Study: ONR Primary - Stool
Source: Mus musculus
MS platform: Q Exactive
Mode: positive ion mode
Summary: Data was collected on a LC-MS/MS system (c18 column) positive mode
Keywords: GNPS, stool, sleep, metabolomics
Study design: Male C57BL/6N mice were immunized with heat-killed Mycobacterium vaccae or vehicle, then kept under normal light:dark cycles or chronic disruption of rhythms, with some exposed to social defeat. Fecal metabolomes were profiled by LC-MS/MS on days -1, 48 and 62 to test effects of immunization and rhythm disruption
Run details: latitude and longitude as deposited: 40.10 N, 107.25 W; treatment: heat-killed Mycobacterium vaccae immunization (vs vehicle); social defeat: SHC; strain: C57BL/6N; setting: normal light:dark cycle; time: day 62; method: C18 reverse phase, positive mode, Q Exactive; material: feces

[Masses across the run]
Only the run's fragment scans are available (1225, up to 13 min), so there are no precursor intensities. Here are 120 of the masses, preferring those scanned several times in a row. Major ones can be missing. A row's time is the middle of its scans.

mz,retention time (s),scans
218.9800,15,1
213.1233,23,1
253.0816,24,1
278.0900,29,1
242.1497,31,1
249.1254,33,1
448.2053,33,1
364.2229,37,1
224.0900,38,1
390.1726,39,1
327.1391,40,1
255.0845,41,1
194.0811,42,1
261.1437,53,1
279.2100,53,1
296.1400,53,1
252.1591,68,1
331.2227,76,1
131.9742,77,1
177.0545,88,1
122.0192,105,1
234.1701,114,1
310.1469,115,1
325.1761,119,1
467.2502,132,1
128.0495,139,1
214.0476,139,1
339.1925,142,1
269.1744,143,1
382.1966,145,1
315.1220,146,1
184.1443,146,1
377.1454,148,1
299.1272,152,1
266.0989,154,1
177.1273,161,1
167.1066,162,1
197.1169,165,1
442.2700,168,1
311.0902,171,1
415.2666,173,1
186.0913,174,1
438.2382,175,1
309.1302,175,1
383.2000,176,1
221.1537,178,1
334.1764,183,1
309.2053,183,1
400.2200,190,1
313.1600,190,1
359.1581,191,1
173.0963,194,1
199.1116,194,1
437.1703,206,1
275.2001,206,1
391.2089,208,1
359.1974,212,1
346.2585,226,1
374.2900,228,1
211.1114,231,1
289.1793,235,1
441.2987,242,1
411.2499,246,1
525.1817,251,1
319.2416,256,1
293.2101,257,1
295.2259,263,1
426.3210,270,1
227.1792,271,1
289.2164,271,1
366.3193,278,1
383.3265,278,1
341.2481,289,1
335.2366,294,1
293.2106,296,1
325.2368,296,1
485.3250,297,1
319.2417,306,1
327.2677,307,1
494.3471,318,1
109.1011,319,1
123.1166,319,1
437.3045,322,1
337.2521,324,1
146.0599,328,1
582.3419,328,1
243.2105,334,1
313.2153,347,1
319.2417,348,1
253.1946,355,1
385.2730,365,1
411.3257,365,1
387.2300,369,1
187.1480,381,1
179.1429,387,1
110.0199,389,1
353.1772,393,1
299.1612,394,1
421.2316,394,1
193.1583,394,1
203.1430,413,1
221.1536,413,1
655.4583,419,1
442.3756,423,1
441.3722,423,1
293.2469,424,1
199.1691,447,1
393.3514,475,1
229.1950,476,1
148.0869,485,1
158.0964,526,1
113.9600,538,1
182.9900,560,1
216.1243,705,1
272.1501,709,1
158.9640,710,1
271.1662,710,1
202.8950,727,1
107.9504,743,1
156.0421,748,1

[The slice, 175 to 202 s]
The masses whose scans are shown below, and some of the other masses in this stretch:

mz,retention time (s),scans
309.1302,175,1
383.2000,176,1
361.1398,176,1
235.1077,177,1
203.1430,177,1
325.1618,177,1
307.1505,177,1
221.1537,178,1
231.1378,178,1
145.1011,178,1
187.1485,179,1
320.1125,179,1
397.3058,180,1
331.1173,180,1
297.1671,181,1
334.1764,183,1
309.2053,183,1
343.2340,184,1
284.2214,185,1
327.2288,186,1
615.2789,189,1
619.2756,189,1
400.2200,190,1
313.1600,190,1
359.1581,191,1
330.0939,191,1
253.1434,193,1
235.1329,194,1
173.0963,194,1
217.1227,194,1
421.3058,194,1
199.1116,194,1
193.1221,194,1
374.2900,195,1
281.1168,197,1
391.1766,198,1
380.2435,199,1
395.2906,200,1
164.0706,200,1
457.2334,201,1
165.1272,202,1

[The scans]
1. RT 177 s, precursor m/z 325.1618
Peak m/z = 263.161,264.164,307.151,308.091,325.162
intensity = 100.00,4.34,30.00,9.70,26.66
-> Likely formula C15H26O6 ([M+Na]+, ion C15H26NaO6+).
Peak formulas, by exact mass: 325.162 = precursor | 307.151 = C15H24NaO5+ (loss of H2O) | 263.161 = C14H24NaO3+ (loss of CH2O3)

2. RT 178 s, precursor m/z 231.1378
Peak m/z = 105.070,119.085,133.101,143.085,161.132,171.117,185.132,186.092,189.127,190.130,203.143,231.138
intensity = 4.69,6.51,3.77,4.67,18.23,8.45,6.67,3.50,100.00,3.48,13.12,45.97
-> The ion is C15H19O2+.
Peak formulas, by exact mass: 231.138 = precursor | 203.143 = C14H19O+ (loss of CO) | 189.127 = C13H17O+ (loss of C2H2O) | 185.132 = C14H17+ (loss of CH2O2) | 171.117 = C13H15+ (loss of C2H4O2) | 161.132 = C12H17+ (loss of C3H2O2) | 143.085 = C11H11+ (loss of C4H8O2) | 119.085 = C9H11+ | 105.070 = C8H9+

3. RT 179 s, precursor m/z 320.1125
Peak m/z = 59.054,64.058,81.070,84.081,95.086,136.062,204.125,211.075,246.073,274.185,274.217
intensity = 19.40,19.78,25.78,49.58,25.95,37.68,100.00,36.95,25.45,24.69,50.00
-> Low-mass fragments fit 95.086 C7H11+, 84.081 C5H10N+, 81.070 C6H9+.

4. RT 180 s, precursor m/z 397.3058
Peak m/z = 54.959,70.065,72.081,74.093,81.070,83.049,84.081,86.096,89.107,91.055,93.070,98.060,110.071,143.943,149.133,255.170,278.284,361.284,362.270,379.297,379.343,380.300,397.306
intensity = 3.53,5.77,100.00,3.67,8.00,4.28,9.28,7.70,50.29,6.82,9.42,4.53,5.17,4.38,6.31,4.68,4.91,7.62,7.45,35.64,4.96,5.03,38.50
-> Likely formula C22H40N2O4 ([M+H]+, ion C22H41N2O4+).
Peak formulas, by exact mass: 397.306 = precursor | 379.297 = C22H39N2O3+ (loss of H2O) | 362.270 = C22H36NO3+ (loss of H2O + NH3) | 361.284 = C22H37N2O2+ (loss of 2 H2O) | 278.284 = C19H36N+ | 255.170 = C13H23N2O3+ | 149.133 = C11H17+ | 98.060 = C5H8NO+ | 93.070 = C7H9+ | 91.055 = C7H7+ | 89.107 = C4H13N2+ | 86.096 = C5H12N+ | 84.081 = C5H10N+ | 83.049 = C5H7O+ | 81.070 = C6H9+ | 72.081 = C4H10N+ | 70.065 = C4H8N+

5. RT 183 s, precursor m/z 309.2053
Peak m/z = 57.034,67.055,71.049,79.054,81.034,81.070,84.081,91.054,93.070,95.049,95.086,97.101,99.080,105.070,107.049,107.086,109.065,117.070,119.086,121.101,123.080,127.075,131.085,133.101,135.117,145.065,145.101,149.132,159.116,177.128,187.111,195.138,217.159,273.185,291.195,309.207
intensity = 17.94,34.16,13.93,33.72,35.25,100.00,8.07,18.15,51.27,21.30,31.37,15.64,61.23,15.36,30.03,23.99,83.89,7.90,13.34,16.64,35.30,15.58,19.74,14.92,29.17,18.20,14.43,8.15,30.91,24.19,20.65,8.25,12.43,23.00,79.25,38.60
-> The ion is C18H29O4+.
Peak formulas, by exact mass: 309.207 = precursor | 291.195 = C18H27O3+ (loss of H2O) | 273.185 = C18H25O2+ (loss of 2 H2O) | 217.159 = C15H21O+ (loss of C3H8O3) | 195.138 = C12H19O2+ | 177.128 = C12H17O+ | 159.116 = C12H15+ | 149.132 = C11H17+ | 145.101 = C11H13+ | 145.065 = C10H9O+ | 135.117 = C10H15+ | 133.101 = C10H13+ | 131.085 = C10H11+ | 127.075 = C7H11O2+ | 123.080 = C8H11O+ | 121.101 = C9H13+ | 119.086 = C9H11+ | 117.070 = C9H9+ | 109.065 = C7H9O+ | 107.086 = C8H11+ | 107.049 = C7H7O+ | 105.070 = C8H9+ | 99.080 = C6H11O+ | 97.101 = C7H13+ | 95.086 = C7H11+ | 95.049 = C6H7O+ | 93.070 = C7H9+ | 91.054 = C7H7+ | 81.070 = C6H9+ | 81.034 = C5H5O+ | 79.054 = C6H7+ | 71.049 = C4H7O+ | 67.055 = C5H7+ | 57.034 = C3H5O+

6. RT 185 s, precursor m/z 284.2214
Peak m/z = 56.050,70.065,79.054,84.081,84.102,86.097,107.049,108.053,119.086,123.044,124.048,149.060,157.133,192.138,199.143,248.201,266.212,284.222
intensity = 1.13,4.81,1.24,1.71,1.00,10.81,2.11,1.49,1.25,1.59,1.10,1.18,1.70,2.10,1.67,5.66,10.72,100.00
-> The ion is C16H30NO3+.
Peak formulas, by exact mass: 284.222 = precursor | 266.212 = C16H28NO2+ (loss of H2O) | 248.201 = C16H26NO+ (loss of 2 H2O) | 149.060 = C9H9O2+ | 123.044 = C7H7O2+ | 119.086 = C9H11+ | 107.049 = C7H7O+ | 86.097 = C5H12N+ | 84.081 = C5H10N+ | 79.054 = C6H7+ | 70.065 = C4H8N+ | 56.050 = C3H6N+

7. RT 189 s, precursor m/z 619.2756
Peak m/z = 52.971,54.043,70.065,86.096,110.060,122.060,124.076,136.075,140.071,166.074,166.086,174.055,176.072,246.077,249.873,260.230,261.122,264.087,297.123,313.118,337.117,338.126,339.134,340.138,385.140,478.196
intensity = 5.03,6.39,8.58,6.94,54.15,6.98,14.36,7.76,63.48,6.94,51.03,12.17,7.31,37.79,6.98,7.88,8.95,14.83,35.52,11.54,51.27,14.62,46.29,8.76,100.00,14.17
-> Likely formula C33H38N4O8 ([M+H]+, ion C33H39N4O8+).
Peak formulas, by exact mass: 478.196 = C26H28N3O6+ | 385.140 = C20H21N2O6+ | 339.134 = C19H19N2O4+ | 338.126 = C19H18N2O4+• | 337.117 = C19H17N2O4+ | 313.118 = C17H17N2O4+ | 297.123 = C17H17N2O3+ | 264.087 = C13H14NO5+ | 246.077 = C13H12NO4+ | 174.055 = C10H8NO2+ | 166.086 = C9H12NO2+ | 140.071 = C7H10NO2+ | 136.075 = C8H10NO+ | 124.076 = C7H10NO+ | 122.060 = C7H8NO+ | 110.060 = C6H8NO+ | 86.096 = C5H12N+ | 70.065 = C4H8N+

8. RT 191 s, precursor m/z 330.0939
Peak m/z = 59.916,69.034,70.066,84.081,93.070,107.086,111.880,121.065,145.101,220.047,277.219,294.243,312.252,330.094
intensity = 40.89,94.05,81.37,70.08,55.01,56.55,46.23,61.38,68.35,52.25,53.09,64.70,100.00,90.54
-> Tentative composition C15H17NNaO6+. Another ion of the same compound would help confirm this.
Peak formulas, by exact mass: 330.094 = precursor | 145.101 = C11H13+ | 121.065 = C8H9O+ | 107.086 = C8H11+ | 93.070 = C7H9+ | 84.081 = C5H10N+ | 70.066 = C4H8N+ | 69.034 = C4H5O+

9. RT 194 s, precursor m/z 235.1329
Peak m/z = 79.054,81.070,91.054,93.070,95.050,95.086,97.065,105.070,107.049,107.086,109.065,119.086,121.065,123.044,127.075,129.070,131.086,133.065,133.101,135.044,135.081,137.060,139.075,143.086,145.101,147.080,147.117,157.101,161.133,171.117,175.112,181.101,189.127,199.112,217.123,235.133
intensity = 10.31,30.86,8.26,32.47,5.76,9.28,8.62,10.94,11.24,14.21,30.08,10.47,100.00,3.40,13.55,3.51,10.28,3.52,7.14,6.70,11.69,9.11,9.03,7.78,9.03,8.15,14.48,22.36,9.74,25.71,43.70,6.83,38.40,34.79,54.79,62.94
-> The ion is C14H19O3+.
Peak formulas, by exact mass: 235.133 = precursor | 217.123 = C14H17O2+ (loss of H2O) | 199.112 = C14H15O+ (loss of 2 H2O) | 189.127 = C13H17O+ (loss of CH2O2) | 181.101 = C14H13+ (loss of 3 H2O) | 175.112 = C12H15O+ (loss of C2H4O2) | 171.117 = C13H15+ (loss of CH2O2 + H2O) | 161.133 = C12H17+ (loss of C2H2O3) | 157.101 = C12H13+ (loss of C2H6O3) | 147.117 = C11H15+ (loss of C3H4O3) | 147.080 = C10H11O+ (loss of C4H8O2) | 145.101 = C11H13+ (loss of C3H6O3) | 143.086 = C11H11+ (loss of C3H8O3) | 139.075 = C8H11O2+ (loss of C6H8O) | 137.060 = C8H9O2+ (loss of C6H10O) | 135.081 = C9H11O+ | 135.044 = C8H7O2+ | 133.101 = C10H13+ | 131.086 = C10H11+ | 127.075 = C7H11O2+ | 121.065 = C8H9O+ | 119.086 = C9H11+ | 109.065 = C7H9O+ | 107.086 = C8H11+ | 107.049 = C7H7O+ | 105.070 = C8H9+ | 97.065 = C6H9O+ | 95.086 = C7H11+ | 95.050 = C6H7O+ | 93.070 = C7H9+ | 91.054 = C7H7+ | 81.070 = C6H9+ | 79.054 = C6H7+

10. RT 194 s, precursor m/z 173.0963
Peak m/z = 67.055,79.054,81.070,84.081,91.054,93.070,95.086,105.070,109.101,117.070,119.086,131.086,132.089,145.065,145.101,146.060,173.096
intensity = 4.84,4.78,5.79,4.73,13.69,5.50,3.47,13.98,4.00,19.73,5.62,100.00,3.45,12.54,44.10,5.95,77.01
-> The ion is C12H13O+.
Peak formulas, by exact mass: 173.096 = precursor | 145.101 = C11H13+ (loss of CO) | 145.065 = C10H9O+ (loss of C2H4) | 131.086 = C10H11+ (loss of C2H2O) | 119.086 = C9H11+ (loss of C3H2O) | 117.070 = C9H9+ (loss of C3H4O) | 105.070 = C8H9+ (loss of C4H4O) | 93.070 = C7H9+ (loss of C5H4O) | 91.054 = C7H7+ (loss of C5H6O) | 81.070 = C6H9+ (loss of C6H4O) | 79.054 = C6H7+ (loss of C6H6O) | 67.055 = C5H7+

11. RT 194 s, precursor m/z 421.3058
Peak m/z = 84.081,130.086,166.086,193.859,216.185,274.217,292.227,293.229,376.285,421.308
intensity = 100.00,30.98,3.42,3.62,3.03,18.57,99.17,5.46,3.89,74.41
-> Tentative composition C24H41N2O4+.
Peak formulas, by exact mass: 421.308 = precursor | 292.227 = C18H30NO2+ | 274.217 = C18H28NO+ | 130.086 = C6H12NO2+ | 84.081 = C5H10N+

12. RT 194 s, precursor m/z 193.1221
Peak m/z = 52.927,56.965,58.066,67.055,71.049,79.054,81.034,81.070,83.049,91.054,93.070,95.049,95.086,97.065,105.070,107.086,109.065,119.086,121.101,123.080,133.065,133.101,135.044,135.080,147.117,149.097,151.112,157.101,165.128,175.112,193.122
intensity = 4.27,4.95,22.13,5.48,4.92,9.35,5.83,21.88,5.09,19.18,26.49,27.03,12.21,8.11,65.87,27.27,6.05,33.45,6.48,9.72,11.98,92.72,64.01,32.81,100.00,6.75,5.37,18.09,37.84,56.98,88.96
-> [M+H-H2O]+ of C12H18O3; a weak lead is Jasmonic acid, CCC=CCC1C(=O)CCC1CC(=O)O or something close to it.
Peak formulas, by exact mass: 193.122 = precursor | 175.112 = C12H15O+ (loss of H2O) | 165.128 = C11H17O+ (loss of CO) | 157.101 = C12H13+ (loss of 2 H2O) | 151.112 = C10H15O+ (loss of C2H2O) | 149.097 = C10H13O+ (loss of C2H4O) | 147.117 = C11H15+ (loss of CH2O2) | 135.080 = C9H11O+ (loss of C3H6O) | 135.044 = C8H7O2+ (loss of C4H10) | 133.101 = C10H13+ (loss of C2H4O2) | 133.065 = C9H9O+ (loss of C3H8O) | 123.080 = C8H11O+ (loss of C4H6O) | 121.101 = C9H13+ (loss of C3H4O2) | 119.086 = C9H11+ (loss of C3H6O2) | 109.065 = C7H9O+ (loss of C5H8O) | 107.086 = C8H11+ (loss of C4H6O2) | 105.070 = C8H9+ (loss of C4H8O2) | 97.065 = C6H9O+ (loss of C6H8O) | 95.086 = C7H11+ (loss of C5H6O2) | 95.049 = C6H7O+ (loss of C6H10O) | 93.070 = C7H9+ | 91.054 = C7H7+ | 83.049 = C5H7O+ | 81.070 = C6H9+ | 81.034 = C5H5O+ | 79.054 = C6H7+ | 71.049 = C4H7O+ | 67.055 = C5H7+
Ranked candidates for C12H18O3 [M+H-H2O]+: Jasmonic acid, CCC=CCC1C(=O)CCC1CC(=O)O (0.14) | something else (0.86)

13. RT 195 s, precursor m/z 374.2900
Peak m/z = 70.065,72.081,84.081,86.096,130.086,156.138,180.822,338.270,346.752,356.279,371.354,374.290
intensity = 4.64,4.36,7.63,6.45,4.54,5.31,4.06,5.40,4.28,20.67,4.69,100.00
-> Likely formula C20H39NO5 ([M+H]+, ion C20H40NO5+).
Peak formulas, by exact mass: 374.290 = precursor | 356.279 = C20H38NO4+ (loss of H2O) | 338.270 = C20H36NO3+ (loss of 2 H2O) | 156.138 = C9H18NO+ | 130.086 = C6H12NO2+ | 86.096 = C5H12N+ | 84.081 = C5H10N+ | 72.081 = C4H10N+ | 70.065 = C4H8N+
Ranked candidates for C20H39NO5 [M+H]+: CC1CC(C)C(=O)OCC(C)(O)C(O)C(C)N(C)CC(C)CC(C)(O)C1 (0.26) | CCC1OC(=O)C(C)CCCC(O)CC(C)CN(C)C(C)C(O)C1(C)O (0.11) | CCC1OC(=O)C(C)CC(C)CC(C)(O)CCCN(C)C(C)C(O)C1O (0.08) | CCC1OC(=O)C(C)CCCC(C)(O)CCCN(C)C(C)C(O)C1(C)O (0.08) | CC1NC(CCC(O)CCCCCCCCC(O)CC(=O)O)CCC1O (in silico) (0.03) | something else (0.44)

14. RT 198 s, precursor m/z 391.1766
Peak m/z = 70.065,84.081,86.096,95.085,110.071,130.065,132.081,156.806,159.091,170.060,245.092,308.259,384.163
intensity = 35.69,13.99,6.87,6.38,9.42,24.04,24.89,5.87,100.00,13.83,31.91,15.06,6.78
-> Likely H-trp-trp-oh, NC(Cc1c[nH]c2ccccc12)C(=O)NC(Cc1c[nH]c2ccccc12)C(=O)O or a close isomer (C22H22N4O3, [M+H]+). Likely class: Carboxylic acids and derivatives.
Peak formulas, by exact mass: 245.092 = C13H13N2O3+ | 170.060 = C11H8NO+ | 159.091 = C10H11N2+ | 132.081 = C9H10N+ | 130.065 = C9H8N+ | 110.071 = C5H8N3+ | 95.085 = C7H11+ | 86.096 = C5H12N+ | 84.081 = C5H10N+ | 70.065 = C4H8N+

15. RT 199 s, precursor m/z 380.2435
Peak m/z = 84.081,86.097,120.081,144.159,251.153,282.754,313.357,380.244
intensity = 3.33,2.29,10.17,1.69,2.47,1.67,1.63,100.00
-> Low-mass fragments fit 120.081 C8H10N+, 86.097 C5H12N+, 84.081 C5H10N+.

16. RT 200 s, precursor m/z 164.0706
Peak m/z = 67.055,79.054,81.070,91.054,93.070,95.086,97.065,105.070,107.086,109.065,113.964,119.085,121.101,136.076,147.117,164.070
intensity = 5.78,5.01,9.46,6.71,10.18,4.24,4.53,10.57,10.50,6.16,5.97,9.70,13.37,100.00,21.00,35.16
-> The ion is C9H10NO2+.
Peak formulas, by exact mass: 164.070 = precursor | 136.076 = C8H10NO+ (loss of CO) | 109.065 = C7H9O+ (loss of C2HNO) | 105.070 = C8H9+ (loss of CHNO2) | 97.065 = C6H9O+ (loss of C3HNO) | 93.070 = C7H9+ (loss of C2HNO2) | 91.054 = C7H7+ (loss of C2H3NO2) | 81.070 = C6H9+ (loss of C3HNO2) | 79.054 = C6H7+ (loss of C3H3NO2) | 67.055 = C5H7+ (loss of C4H3NO2)
Ranked candidates for C9H11NO3 [M+H-H2O]+: Tyrosine, NC(Cc1ccc(O)cc1)C(=O)O (0.15) | 2-(2-imino-6-oxocyclohexylidene)propanoic acid, CC(C(=O)O)=C1C(=N)CCCC1=O (0.05) | CC(=O)c1c(CO)cnc(C)c1O (0.04) | 3-Hydroxyphenylalanine, NC(Cc1cccc(O)c1)C(=O)O (0.03) | something else (0.73)

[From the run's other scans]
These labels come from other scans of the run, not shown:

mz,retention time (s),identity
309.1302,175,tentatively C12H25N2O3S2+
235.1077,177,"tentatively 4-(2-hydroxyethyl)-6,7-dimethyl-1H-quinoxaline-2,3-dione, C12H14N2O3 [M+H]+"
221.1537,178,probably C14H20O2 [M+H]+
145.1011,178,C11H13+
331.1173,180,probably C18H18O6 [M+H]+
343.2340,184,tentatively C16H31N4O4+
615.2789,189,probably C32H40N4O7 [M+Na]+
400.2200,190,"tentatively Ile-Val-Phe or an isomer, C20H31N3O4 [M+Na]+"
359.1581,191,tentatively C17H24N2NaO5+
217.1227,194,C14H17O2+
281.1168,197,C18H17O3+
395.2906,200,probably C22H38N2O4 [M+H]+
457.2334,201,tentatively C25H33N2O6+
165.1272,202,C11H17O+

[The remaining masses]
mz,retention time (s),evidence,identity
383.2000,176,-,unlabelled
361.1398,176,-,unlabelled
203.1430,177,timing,probably [M+H-H2O]+ of the molecule that gives 221.1537 (C14H20O2)
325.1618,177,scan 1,probably C15H26O6 [M+Na]+
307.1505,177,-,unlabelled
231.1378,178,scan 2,C15H19O2+
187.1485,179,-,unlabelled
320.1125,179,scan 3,unlabelled
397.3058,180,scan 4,probably C22H40N2O4 [M+H]+
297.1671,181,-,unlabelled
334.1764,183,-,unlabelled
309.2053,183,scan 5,C18H29O4+
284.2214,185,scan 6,C16H30NO3+
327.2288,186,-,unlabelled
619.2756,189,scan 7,probably C33H38N4O8 [M+H]+
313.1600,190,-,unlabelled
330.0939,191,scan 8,tentatively C15H17NNaO6+
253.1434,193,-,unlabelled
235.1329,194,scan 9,C14H19O3+
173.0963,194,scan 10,C12H13O+
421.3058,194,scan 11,tentatively C24H41N2O4+
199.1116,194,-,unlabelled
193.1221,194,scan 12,"tentatively Jasmonic acid or an isomer, C12H18O3 [M+H-H2O]+"
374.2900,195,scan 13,probably C20H39NO5 [M+H]+
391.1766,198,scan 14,"likely H-trp-trp-oh or an isomer, C22H22N4O3 [M+H]+"
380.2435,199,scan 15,unlabelled
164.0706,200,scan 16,C9H10NO2+

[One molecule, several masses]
- At 178 s, 2 masses probably come from one molecule, C14H20O2: 221.1537 [M+H]+ and 203.1430 [M+H-H2O]+.